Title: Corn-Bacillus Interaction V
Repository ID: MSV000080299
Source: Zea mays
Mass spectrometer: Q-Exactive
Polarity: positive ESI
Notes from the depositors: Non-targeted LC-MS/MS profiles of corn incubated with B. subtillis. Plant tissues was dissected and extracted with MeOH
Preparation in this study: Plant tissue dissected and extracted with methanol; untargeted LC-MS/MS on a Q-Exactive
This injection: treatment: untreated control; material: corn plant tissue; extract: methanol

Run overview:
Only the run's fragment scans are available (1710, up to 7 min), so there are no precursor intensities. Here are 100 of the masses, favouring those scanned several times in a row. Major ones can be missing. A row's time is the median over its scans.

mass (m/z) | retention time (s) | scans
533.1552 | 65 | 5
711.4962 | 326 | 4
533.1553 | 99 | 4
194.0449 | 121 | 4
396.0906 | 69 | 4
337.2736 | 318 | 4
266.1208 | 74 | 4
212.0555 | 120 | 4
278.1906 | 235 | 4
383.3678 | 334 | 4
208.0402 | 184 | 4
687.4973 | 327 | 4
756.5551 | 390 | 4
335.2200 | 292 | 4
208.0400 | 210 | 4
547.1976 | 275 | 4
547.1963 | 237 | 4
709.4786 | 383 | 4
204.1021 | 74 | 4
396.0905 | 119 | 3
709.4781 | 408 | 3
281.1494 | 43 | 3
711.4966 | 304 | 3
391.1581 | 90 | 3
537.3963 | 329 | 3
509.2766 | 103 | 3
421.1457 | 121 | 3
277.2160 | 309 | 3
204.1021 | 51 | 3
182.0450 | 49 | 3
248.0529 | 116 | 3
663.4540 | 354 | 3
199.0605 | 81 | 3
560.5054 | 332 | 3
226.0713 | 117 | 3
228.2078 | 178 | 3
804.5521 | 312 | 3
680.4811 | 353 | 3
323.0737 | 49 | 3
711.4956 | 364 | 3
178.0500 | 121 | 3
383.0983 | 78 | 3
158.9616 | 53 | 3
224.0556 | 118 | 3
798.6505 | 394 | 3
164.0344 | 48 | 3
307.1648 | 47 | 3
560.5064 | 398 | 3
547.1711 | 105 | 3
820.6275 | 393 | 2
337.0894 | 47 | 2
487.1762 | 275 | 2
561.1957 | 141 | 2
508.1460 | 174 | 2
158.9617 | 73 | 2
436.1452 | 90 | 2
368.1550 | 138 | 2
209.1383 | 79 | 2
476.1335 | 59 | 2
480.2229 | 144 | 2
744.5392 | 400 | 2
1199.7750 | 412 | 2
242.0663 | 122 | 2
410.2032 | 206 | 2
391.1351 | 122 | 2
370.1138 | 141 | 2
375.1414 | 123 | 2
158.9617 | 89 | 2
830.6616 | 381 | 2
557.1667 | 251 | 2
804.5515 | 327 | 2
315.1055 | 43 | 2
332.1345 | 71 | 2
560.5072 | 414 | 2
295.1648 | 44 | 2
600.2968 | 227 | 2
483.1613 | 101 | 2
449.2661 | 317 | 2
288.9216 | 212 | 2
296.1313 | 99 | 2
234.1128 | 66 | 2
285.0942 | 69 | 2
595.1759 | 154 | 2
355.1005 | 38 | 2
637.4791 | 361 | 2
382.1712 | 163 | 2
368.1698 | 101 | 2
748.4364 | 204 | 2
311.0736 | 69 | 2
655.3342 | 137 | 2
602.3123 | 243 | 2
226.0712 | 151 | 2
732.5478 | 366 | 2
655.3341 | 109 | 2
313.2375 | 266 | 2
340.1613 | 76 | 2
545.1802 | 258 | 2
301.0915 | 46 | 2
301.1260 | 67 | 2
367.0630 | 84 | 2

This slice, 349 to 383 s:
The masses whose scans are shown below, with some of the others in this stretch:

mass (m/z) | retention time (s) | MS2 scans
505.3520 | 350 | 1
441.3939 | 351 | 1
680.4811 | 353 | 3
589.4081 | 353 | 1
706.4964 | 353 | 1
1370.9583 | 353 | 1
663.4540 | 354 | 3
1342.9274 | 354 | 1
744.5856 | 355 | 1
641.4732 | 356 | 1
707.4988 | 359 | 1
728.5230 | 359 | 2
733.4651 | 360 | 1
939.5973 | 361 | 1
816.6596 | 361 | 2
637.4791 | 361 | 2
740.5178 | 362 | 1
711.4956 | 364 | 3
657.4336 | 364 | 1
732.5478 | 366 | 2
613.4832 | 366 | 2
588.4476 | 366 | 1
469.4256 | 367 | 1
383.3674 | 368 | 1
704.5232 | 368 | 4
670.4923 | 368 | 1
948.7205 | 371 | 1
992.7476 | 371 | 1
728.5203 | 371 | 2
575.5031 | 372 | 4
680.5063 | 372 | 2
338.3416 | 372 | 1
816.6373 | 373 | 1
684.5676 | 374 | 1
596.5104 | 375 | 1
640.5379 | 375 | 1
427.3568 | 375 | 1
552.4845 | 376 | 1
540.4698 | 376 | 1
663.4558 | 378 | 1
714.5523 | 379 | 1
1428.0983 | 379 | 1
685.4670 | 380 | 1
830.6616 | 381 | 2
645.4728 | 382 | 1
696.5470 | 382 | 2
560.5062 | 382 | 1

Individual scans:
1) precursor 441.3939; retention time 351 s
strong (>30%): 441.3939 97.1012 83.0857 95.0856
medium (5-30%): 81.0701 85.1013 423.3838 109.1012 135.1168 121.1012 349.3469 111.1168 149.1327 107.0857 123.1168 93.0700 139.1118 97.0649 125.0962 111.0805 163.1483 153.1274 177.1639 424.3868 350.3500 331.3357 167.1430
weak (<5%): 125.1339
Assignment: A weak lead: MG 24:1, C27H52O4, [M+H]+.
Peak formulas, by exact mass:
- m/z 81.0701 C6H9+
- m/z 83.0857 C6H11+
- m/z 85.1013 C6H13+
- m/z 93.0700 C7H9+
- m/z 95.0856 C7H11+
- m/z 97.0649 C6H9O+
- m/z 97.1012 C7H13+
- m/z 107.0857 C8H11+
- m/z 109.1012 C8H13+
- m/z 111.0805 C7H11O+
- m/z 111.1168 C8H15+
- m/z 121.1012 C9H13+
- m/z 123.1168 C9H15+
- m/z 125.0962 C8H13O+
- m/z 135.1168 C10H15+
- m/z 139.1118 C9H15O+
- m/z 149.1327 C11H17+
- m/z 153.1274 C10H17O+
- m/z 163.1483 C12H19+
- m/z 167.1430 C11H19O+
- m/z 177.1639 C13H21+
- m/z 331.3357 C24H43+
- m/z 349.3469 C24H45O+ (loss of C3H8O3)
- m/z 423.3838 C27H51O3+ (loss of H2O)
- m/z 441.3939 C27H53O4+ precursor

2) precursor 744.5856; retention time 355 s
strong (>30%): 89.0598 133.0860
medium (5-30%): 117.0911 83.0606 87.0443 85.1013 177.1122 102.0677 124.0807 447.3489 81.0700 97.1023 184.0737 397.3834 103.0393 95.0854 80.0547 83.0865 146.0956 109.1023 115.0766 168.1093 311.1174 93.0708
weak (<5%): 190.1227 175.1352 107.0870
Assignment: Small ions: 133.0860 C6H13O3+, 117.0911 C6H13O2+, 103.0393 C4H7O3+, 95.0854 C7H11+, 89.0598 C4H9O2+, 87.0443 C4H7O2+, 85.1013 C6H13+, 83.0606 C4H7N2+, 81.0700 C6H9+.

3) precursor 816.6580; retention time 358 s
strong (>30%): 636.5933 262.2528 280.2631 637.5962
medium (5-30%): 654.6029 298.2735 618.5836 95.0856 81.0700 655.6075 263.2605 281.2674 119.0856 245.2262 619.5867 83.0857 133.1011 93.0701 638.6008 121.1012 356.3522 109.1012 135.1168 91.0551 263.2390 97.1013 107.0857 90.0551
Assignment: C46H90NO10+; most likely C46H89NO10 as [M+H]+. No structure assigned.
Peak formulas, by exact mass:
- m/z 81.0700 C6H9+
- m/z 83.0857 C6H11+
- m/z 90.0551 C3H8NO2+
- m/z 91.0551 C7H7+
- m/z 93.0701 C7H9+
- m/z 95.0856 C7H11+
- m/z 97.1013 C7H13+
- m/z 107.0857 C8H11+
- m/z 109.1012 C8H13+
- m/z 119.0856 C9H11+
- m/z 121.1012 C9H13+
- m/z 133.1011 C10H13+
- m/z 135.1168 C10H15+
- m/z 245.2262 C18H29+
- m/z 262.2528 C18H32N+
- m/z 280.2631 C18H34NO+
- m/z 298.2735 C18H36NO2+
- m/z 356.3522 C22H46NO2+
- m/z 618.5836 C40H76NO3+
- m/z 636.5933 C40H78NO4+
- m/z 654.6029 C40H80NO5+

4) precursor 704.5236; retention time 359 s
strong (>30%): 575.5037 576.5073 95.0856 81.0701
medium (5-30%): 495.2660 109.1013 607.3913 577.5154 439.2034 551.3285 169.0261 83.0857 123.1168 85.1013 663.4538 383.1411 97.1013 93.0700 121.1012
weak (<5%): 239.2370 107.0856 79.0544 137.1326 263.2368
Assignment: Tentatively CCCCC=CCC=CCCCCCCCC(=O)OC(COC(=O)CCCCCCCCCCCCCCCC)COP(=O)(O)OC or a related isomer (C38H71O8P, [M+NH4]+). Likely class: Glycerophospholipids.
Peak formulas, by exact mass:
- m/z 79.0544 C6H7+
- m/z 81.0701 C6H9+
- m/z 83.0857 C6H11+
- m/z 85.1013 C6H13+
- m/z 93.0700 C7H9+
- m/z 95.0856 C7H11+
- m/z 97.1013 C7H13+
- m/z 107.0856 C8H11+
- m/z 109.1013 C8H13+
- m/z 121.1012 C9H13+
- m/z 123.1168 C9H15+
- m/z 137.1326 C10H17+
- m/z 169.0261 C4H10O5P+
- m/z 239.2370 C16H31O+
- m/z 263.2368 C18H31O+
- m/z 575.5037 C37H67O4+

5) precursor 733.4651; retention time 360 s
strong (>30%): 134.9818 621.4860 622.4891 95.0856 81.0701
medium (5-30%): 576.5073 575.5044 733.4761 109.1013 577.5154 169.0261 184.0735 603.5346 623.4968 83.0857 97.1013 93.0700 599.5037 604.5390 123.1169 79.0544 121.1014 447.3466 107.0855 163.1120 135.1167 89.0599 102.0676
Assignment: Small ions: 163.1120 C11H15O+, 135.1167 C10H15+, 123.1169 C9H15+, 121.1014 C9H13+, 109.1013 C8H13+, 107.0855 C8H11+, 97.1013 C7H13+, 95.0856 C7H11+, 93.0700 C7H9+, 89.0599 C4H9O2+, 83.0857 C6H11+, 81.0701 C6H9+, 79.0544 C6H7+.

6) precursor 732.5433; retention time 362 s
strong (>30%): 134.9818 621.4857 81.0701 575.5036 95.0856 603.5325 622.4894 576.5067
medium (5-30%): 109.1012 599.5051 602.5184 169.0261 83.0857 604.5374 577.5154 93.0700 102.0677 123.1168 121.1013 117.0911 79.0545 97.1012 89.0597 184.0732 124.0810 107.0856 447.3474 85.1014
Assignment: Ion formula probably C36H78NO13+. A better scan would help confirm this.

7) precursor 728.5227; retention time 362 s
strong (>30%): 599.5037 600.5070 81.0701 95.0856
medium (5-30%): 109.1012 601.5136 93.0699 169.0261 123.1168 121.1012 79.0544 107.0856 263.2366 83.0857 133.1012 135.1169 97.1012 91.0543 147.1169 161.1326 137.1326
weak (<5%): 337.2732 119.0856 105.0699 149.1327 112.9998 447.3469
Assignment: Likely CCCCCC=CCC=CCCCCCCCC(=O)OCC(COP(=O)(O)OC)OC(=O)CCCCCCCC=CCC=CCCCCC or a close isomer (C40H71O8P, [M+NH4]+).
Peak formulas, by exact mass:
- m/z 79.0544 C6H7+
- m/z 81.0701 C6H9+
- m/z 83.0857 C6H11+
- m/z 91.0543 C7H7+
- m/z 93.0699 C7H9+
- m/z 95.0856 C7H11+
- m/z 97.1012 C7H13+
- m/z 105.0699 C8H9+
- m/z 107.0856 C8H11+
- m/z 109.1012 C8H13+
- m/z 112.9998 CH6O4P+
- m/z 119.0856 C9H11+
- m/z 121.1012 C9H13+
- m/z 123.1168 C9H15+
- m/z 133.1012 C10H13+
- m/z 135.1169 C10H15+
- m/z 137.1326 C10H17+
- m/z 147.1169 C11H15+
- m/z 149.1327 C11H17+
- m/z 161.1326 C12H17+
- m/z 169.0261 C4H10O5P+
- m/z 263.2366 C18H31O+
- m/z 337.2732 C21H37O3+
- m/z 447.3469 C28H47O4+
- m/z 599.5037 C39H67O4+

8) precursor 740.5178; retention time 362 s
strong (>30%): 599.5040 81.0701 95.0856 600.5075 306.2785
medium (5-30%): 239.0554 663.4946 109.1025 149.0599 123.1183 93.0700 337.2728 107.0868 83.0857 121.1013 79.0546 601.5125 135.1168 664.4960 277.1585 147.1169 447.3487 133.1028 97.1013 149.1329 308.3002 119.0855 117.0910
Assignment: Small ions: 149.1329 C11H17+, 147.1169 C11H15+, 135.1168 C10H15+, 121.1013 C9H13+, 119.0855 C9H11+, 117.0910 C6H13O2+, 97.1013 C7H13+, 95.0856 C7H11+, 93.0700 C7H9+, 83.0857 C6H11+, 81.0701 C6H9+, 79.0546 C6H7+.

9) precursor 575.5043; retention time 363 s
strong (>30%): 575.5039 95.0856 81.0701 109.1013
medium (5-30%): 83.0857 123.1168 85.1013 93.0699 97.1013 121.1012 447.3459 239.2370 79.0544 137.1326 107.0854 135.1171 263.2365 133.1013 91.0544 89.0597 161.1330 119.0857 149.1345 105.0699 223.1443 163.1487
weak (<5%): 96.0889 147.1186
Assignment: Ion formula probably C37H67O4+. The call may need more than this one scan.
Peak formulas, by exact mass:
- m/z 79.0544 C6H7+
- m/z 81.0701 C6H9+
- m/z 83.0857 C6H11+
- m/z 85.1013 C6H13+
- m/z 91.0544 C7H7+
- m/z 93.0699 C7H9+
- m/z 95.0856 C7H11+
- m/z 97.1013 C7H13+
- m/z 105.0699 C8H9+
- m/z 107.0854 C8H11+
- m/z 109.1013 C8H13+
- m/z 119.0857 C9H11+
- m/z 121.1012 C9H13+
- m/z 123.1168 C9H15+
- m/z 133.1013 C10H13+
- m/z 135.1171 C10H15+
- m/z 137.1326 C10H17+
- m/z 161.1330 C12H17+
- m/z 163.1487 C12H19+
- m/z 239.2370 C16H31O+
- m/z 263.2365 C18H31O+
- m/z 447.3459 C28H47O4+
- m/z 575.5039 C37H67O4+ precursor

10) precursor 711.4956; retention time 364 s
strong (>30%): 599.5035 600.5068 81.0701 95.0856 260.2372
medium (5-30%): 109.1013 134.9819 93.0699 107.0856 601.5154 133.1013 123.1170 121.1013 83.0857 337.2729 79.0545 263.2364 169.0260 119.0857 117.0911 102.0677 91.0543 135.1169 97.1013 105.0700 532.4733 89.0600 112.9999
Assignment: Likely CCCCCC=CCC=CCCCCCCCC(=O)OCC(COP(=O)(O)OC)OC(=O)CCCCCCCC=CCC=CCCCCC or a close isomer (C40H71O8P, [M+H]+).
Peak formulas, by exact mass:
- m/z 79.0545 C6H7+
- m/z 81.0701 C6H9+
- m/z 83.0857 C6H11+
- m/z 91.0543 C7H7+
- m/z 93.0699 C7H9+
- m/z 95.0856 C7H11+
- m/z 97.1013 C7H13+
- m/z 105.0700 C8H9+
- m/z 107.0856 C8H11+
- m/z 109.1013 C8H13+
- m/z 112.9999 CH6O4P+
- m/z 117.0911 C6H13O2+
- m/z 119.0857 C9H11+
- m/z 121.1013 C9H13+
- m/z 123.1170 C9H15+
- m/z 133.1013 C10H13+
- m/z 135.1169 C10H15+
- m/z 169.0260 C4H10O5P+
- m/z 263.2364 C18H31O+
- m/z 337.2729 C21H37O3+
- m/z 599.5035 C39H67O4+
Candidates for C40H71O8P [M+H]+, with the chance of each:
- 22% CCCCCC=CCC=CCCCCCCCC(=O)OCC(COP(=O)(O)OC)OC(=O)CCCCCCCC=CCC=CCCCCC
- 78% something else

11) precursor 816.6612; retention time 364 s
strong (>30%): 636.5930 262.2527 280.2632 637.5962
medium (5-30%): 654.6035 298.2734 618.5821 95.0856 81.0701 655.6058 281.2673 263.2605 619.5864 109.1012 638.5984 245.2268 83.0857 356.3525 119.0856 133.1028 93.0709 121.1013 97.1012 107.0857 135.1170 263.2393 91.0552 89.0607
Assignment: C46H90NO10+; most likely C46H89NO10 as [M+H]+. No structure assigned.
Peak formulas, by exact mass:
- m/z 81.0701 C6H9+
- m/z 83.0857 C6H11+
- m/z 91.0552 C7H7+
- m/z 93.0709 C7H9+
- m/z 95.0856 C7H11+
- m/z 97.1012 C7H13+
- m/z 107.0857 C8H11+
- m/z 109.1012 C8H13+
- m/z 119.0856 C9H11+
- m/z 121.1013 C9H13+
- m/z 135.1170 C10H15+
- m/z 245.2268 C18H29+
- m/z 262.2527 C18H32N+
- m/z 280.2632 C18H34NO+
- m/z 298.2734 C18H36NO2+
- m/z 356.3525 C22H46NO2+
- m/z 618.5821 C40H76NO3+
- m/z 636.5930 C40H78NO4+
- m/z 654.6035 C40H80NO5+
- m/z 655.6058 C44H79O3+

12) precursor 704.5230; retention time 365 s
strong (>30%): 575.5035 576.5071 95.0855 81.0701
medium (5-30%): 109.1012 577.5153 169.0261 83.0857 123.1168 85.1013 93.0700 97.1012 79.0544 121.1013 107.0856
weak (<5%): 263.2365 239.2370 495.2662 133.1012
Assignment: C38H75NO8P+; most likely C38H71O8P as [M+NH4]+. No structure assigned.
Peak formulas, by exact mass:
- m/z 79.0544 C6H7+
- m/z 81.0701 C6H9+
- m/z 83.0857 C6H11+
- m/z 85.1013 C6H13+
- m/z 93.0700 C7H9+
- m/z 95.0855 C7H11+
- m/z 97.1012 C7H13+
- m/z 107.0856 C8H11+
- m/z 109.1012 C8H13+
- m/z 121.1013 C9H13+
- m/z 123.1168 C9H15+
- m/z 133.1012 C10H13+
- m/z 169.0261 C4H10O5P+
- m/z 239.2370 C16H31O+
- m/z 263.2365 C18H31O+
- m/z 575.5035 C37H67O4+

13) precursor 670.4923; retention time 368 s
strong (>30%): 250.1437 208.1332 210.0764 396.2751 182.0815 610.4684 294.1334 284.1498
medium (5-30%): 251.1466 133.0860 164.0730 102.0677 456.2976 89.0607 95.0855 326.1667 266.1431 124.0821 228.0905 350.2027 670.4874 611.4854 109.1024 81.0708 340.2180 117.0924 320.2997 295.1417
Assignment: Small ions: 133.0860 C6H13O3+, 95.0855 C7H11+.

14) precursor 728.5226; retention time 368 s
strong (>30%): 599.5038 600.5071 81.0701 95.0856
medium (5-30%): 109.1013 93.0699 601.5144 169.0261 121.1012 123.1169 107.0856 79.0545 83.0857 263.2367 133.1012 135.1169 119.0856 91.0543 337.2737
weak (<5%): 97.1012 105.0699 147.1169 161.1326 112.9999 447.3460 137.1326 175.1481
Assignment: Likely CCCCCC=CCC=CCCCCCCCC(=O)OCC(COP(=O)(O)OC)OC(=O)CCCCCCCC=CCC=CCCCCC or a close isomer (C40H71O8P, [M+NH4]+).
Peak formulas, by exact mass:
- m/z 79.0545 C6H7+
- m/z 81.0701 C6H9+
- m/z 83.0857 C6H11+
- m/z 91.0543 C7H7+
- m/z 93.0699 C7H9+
- m/z 95.0856 C7H11+
- m/z 97.1012 C7H13+
- m/z 105.0699 C8H9+
- m/z 107.0856 C8H11+
- m/z 109.1013 C8H13+
- m/z 112.9999 CH6O4P+
- m/z 119.0856 C9H11+
- m/z 121.1012 C9H13+
- m/z 123.1169 C9H15+
- m/z 133.1012 C10H13+
- m/z 135.1169 C10H15+
- m/z 137.1326 C10H17+
- m/z 147.1169 C11H15+
- m/z 161.1326 C12H17+
- m/z 169.0261 C4H10O5P+
- m/z 175.1481 C13H19+
- m/z 263.2367 C18H31O+
- m/z 337.2737 C21H37O3+
- m/z 447.3460 C28H47O4+
- m/z 599.5038 C39H67O4+

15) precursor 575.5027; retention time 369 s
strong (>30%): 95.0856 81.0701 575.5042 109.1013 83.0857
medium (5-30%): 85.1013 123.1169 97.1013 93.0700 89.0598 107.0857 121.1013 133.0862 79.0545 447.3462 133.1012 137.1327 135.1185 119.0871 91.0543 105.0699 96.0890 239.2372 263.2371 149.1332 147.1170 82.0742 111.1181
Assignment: Ion formula probably C37H67O4+. The call may need more than this one scan.
Peak formulas, by exact mass:
- m/z 79.0545 C6H7+
- m/z 81.0701 C6H9+
- m/z 83.0857 C6H11+
- m/z 85.1013 C6H13+
- m/z 91.0543 C7H7+
- m/z 93.0700 C7H9+
- m/z 95.0856 C7H11+
- m/z 97.1013 C7H13+
- m/z 105.0699 C8H9+
- m/z 107.0857 C8H11+
- m/z 109.1013 C8H13+
- m/z 121.1013 C9H13+
- m/z 123.1169 C9H15+
- m/z 133.1012 C10H13+
- m/z 137.1327 C10H17+
- m/z 147.1170 C11H15+
- m/z 149.1332 C11H17+
- m/z 239.2372 C16H31O+
- m/z 263.2371 C18H31O+
- m/z 447.3462 C28H47O4+
- m/z 575.5042 C37H67O4+ precursor

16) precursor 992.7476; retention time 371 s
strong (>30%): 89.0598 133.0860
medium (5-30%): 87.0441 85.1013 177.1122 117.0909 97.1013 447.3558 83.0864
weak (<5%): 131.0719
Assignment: Tentatively CCCCCCCCCCCCCCCCCCOCCOCCOCCOCCOCCOCCOCCOCCOCCOCCOCCOCCOCCOCCOCCOCCO or a related isomer (C50H102O17, [M+NH4]+).
Peak formulas, by exact mass:
- m/z 83.0864 C6H11+
- m/z 85.1013 C6H13+
- m/z 87.0441 C4H7O2+
- m/z 89.0598 C4H9O2+
- m/z 97.1013 C7H13+
- m/z 117.0909 C6H13O2+
- m/z 133.0860 C6H13O3+
- m/z 177.1122 C8H17O4+

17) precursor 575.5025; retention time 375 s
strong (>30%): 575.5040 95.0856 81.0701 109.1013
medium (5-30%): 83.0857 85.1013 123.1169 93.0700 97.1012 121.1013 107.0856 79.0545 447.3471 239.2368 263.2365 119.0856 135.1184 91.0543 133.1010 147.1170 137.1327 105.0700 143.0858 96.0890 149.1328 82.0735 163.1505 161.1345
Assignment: Ion formula probably C37H67O4+. The call may need more than this one scan.
Peak formulas, by exact mass:
- m/z 79.0545 C6H7+
- m/z 81.0701 C6H9+
- m/z 83.0857 C6H11+
- m/z 85.1013 C6H13+
- m/z 91.0543 C7H7+
- m/z 93.0700 C7H9+
- m/z 95.0856 C7H11+
- m/z 97.1012 C7H13+
- m/z 105.0700 C8H9+
- m/z 107.0856 C8H11+
- m/z 109.1013 C8H13+
- m/z 119.0856 C9H11+
- m/z 121.1013 C9H13+
- m/z 123.1169 C9H15+
- m/z 133.1010 C10H13+
- m/z 137.1327 C10H17+
- m/z 143.0858 C11H11+
- m/z 147.1170 C11H15+
- m/z 149.1328 C11H17+
- m/z 239.2368 C16H31O+
- m/z 263.2365 C18H31O+
- m/z 447.3471 C28H47O4+
- m/z 575.5040 C37H67O4+ precursor

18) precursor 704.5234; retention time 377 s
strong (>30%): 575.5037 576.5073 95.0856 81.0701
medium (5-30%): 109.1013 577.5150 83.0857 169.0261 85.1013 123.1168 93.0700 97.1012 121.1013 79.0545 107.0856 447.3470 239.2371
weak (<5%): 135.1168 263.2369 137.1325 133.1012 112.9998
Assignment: Tentatively CCCCC=CCC=CCCCCCCCC(=O)OC(COC(=O)CCCCCCCCCCCCCCCC)COP(=O)(O)OC or a related isomer (C38H71O8P, [M+NH4]+). Likely class: Glycerophospholipids.
Peak formulas, by exact mass:
- m/z 79.0545 C6H7+
- m/z 81.0701 C6H9+
- m/z 83.0857 C6H11+
- m/z 85.1013 C6H13+
- m/z 93.0700 C7H9+
- m/z 95.0856 C7H11+
- m/z 97.1012 C7H13+
- m/z 107.0856 C8H11+
- m/z 109.1013 C8H13+
- m/z 112.9998 CH6O4P+
- m/z 121.1013 C9H13+
- m/z 123.1168 C9H15+
- m/z 133.1012 C10H13+
- m/z 135.1168 C10H15+
- m/z 137.1325 C10H17+
- m/z 169.0261 C4H10O5P+
- m/z 239.2371 C16H31O+
- m/z 263.2369 C18H31O+
- m/z 575.5037 C37H67O4+

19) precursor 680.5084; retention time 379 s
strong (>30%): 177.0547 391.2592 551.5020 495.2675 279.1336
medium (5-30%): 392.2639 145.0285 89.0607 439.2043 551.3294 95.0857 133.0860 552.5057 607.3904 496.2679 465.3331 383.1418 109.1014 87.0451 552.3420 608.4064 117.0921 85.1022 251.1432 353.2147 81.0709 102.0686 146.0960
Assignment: Ion formula probably C39H70NO8+. A better scan would help confirm this.
Peak formulas, by exact mass:
- m/z 81.0709 C6H9+
- m/z 85.1022 C6H13+
- m/z 87.0451 C4H7O2+
- m/z 95.0857 C7H11+
- m/z 109.1014 C8H13+
- m/z 117.0921 C6H13O2+
- m/z 145.0285 C9H5O2+
- m/z 177.0547 C10H9O3+
- m/z 251.1432 C18H19O+
- m/z 353.2147 C26H27N+•
- m/z 392.2639 C19H38NO7+
- m/z 551.5020 C35H67O4+

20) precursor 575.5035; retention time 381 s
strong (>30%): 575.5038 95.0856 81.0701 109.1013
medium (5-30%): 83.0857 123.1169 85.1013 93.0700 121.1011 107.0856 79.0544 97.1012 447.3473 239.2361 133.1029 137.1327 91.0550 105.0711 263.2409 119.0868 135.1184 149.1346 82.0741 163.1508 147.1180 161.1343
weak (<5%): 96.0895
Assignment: Formula candidates: C37H67O4+, score 0.83. The first would be C37H66O4 as [M+H]+. If C37H67O4+: fragments: 447.3473 C28H47O4+, 239.2361 C16H31O+, 137.1327 C10H17+, 123.1169 C9H15+, 121.1011 C9H13+, 109.1013 C8H13+, 107.0856 C8H11+, 97.1012 C7H13+, 95.0856 C7H11+, 93.0700 C7H9+, 91.0550 C7H7+, 85.1013 C6H13+, 83.0857 C6H11+, 81.0701 C6H9+, 79.0544 C6H7+.

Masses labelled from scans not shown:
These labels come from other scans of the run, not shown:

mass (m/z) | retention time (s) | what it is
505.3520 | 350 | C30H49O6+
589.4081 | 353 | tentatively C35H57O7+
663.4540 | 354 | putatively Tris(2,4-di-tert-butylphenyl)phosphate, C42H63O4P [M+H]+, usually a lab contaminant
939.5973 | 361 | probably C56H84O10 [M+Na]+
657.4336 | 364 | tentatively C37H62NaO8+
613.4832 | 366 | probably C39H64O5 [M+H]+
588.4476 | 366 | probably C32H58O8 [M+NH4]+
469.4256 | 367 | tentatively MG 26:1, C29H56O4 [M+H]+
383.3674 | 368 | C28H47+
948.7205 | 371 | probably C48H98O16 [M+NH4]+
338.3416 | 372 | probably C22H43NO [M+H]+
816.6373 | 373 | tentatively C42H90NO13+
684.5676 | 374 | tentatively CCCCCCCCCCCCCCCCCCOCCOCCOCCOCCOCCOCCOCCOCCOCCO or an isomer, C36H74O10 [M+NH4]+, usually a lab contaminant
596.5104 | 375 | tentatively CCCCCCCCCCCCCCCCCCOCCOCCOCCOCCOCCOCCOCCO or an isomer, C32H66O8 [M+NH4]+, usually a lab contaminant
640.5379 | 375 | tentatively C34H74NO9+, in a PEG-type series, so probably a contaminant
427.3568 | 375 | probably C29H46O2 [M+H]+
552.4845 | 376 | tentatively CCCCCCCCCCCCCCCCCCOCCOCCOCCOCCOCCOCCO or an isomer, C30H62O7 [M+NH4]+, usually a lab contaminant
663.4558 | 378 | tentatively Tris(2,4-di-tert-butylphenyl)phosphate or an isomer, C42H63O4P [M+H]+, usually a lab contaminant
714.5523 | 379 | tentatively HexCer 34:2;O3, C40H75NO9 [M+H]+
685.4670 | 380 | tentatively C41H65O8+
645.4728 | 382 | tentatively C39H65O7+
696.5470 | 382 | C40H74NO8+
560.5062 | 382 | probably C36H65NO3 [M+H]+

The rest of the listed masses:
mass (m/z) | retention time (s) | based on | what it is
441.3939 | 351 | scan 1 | tentatively MG 24:1, C27H52O4 [M+H]+
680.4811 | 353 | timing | probably [M+NH4]+ of the molecule that gives 663.4540 (putatively Tris(2,4-di-tert-butylphenyl)phosphate), usually a lab contaminant
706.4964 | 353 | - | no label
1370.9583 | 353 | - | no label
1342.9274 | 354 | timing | probably [2M+NH4]+ of the molecule that gives 663.4540 (putatively Tris(2,4-di-tert-butylphenyl)phosphate), usually a lab contaminant
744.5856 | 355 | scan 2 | no label
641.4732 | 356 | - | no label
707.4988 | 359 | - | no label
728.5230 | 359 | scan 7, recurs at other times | likely CCCCCC=CCC=CCCCCCCCC(=O)OCC(COP(=O)(O)OC)OC(=O)CCCCCCCC=CCC=CCCCCC or an isomer, C40H71O8P [M+NH4]+ (perhaps background, or a peak's tail)
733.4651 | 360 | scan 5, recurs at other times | no label (perhaps background, or a peak's tail)
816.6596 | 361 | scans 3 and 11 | probably C46H89NO10 [M+H]+
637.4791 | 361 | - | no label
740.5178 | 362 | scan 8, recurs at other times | no label (perhaps background, or a peak's tail)
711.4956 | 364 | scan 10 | likely CCCCCC=CCC=CCCCCCCCC(=O)OCC(COP(=O)(O)OC)OC(=O)CCCCCCCC=CCC=CCCCCC or an isomer, C40H71O8P [M+H]+
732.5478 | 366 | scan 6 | tentatively C36H78NO13+
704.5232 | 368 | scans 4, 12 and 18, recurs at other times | tentatively CCCCC=CCC=CCCCCCCCC(=O)OC(COC(=O)CCCCCCCCCCCCCCCC)COP(=O)(O)OC or an isomer, C38H71O8P [M+NH4]+ (perhaps background, or a peak's tail)
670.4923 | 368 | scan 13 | no label
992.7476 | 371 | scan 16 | tentatively CCCCCCCCCCCCCCCCCCOCCOCCOCCOCCOCCOCCOCCOCCOCCOCCOCCOCCOCCOCCOCCOCCO or an isomer, C50H102O17 [M+NH4]+, usually a lab contaminant
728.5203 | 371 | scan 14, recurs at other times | likely CCCCCC=CCC=CCCCCCCCC(=O)OCC(COP(=O)(O)OC)OC(=O)CCCCCCCC=CCC=CCCCCC or an isomer, C40H71O8P [M+NH4]+ (perhaps background, or a peak's tail)
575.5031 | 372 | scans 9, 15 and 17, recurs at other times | tentatively C37H67O4+ (perhaps background, or a peak's tail)
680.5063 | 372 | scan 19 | tentatively C39H70NO8+
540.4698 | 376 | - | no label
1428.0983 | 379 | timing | probably [2M+H]+ of the molecule that gives 714.5523 (tentatively HexCer 34:2;O3)
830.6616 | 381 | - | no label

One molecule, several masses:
- At 354 s, 3 masses probably come from one molecule, putatively Tris(2,4-di-tert-butylphenyl)phosphate (C42H63O4P), usually a lab contaminant: 663.4540 [M+H]+, 680.4811 [M+NH4]+ and 1342.9274 [2M+NH4]+.
- At 379 s, 2 masses probably come from one molecule, tentatively HexCer 34:2;O3 (C40H75NO9): 714.5523 [M+H]+ and 1428.0983 [2M+H]+.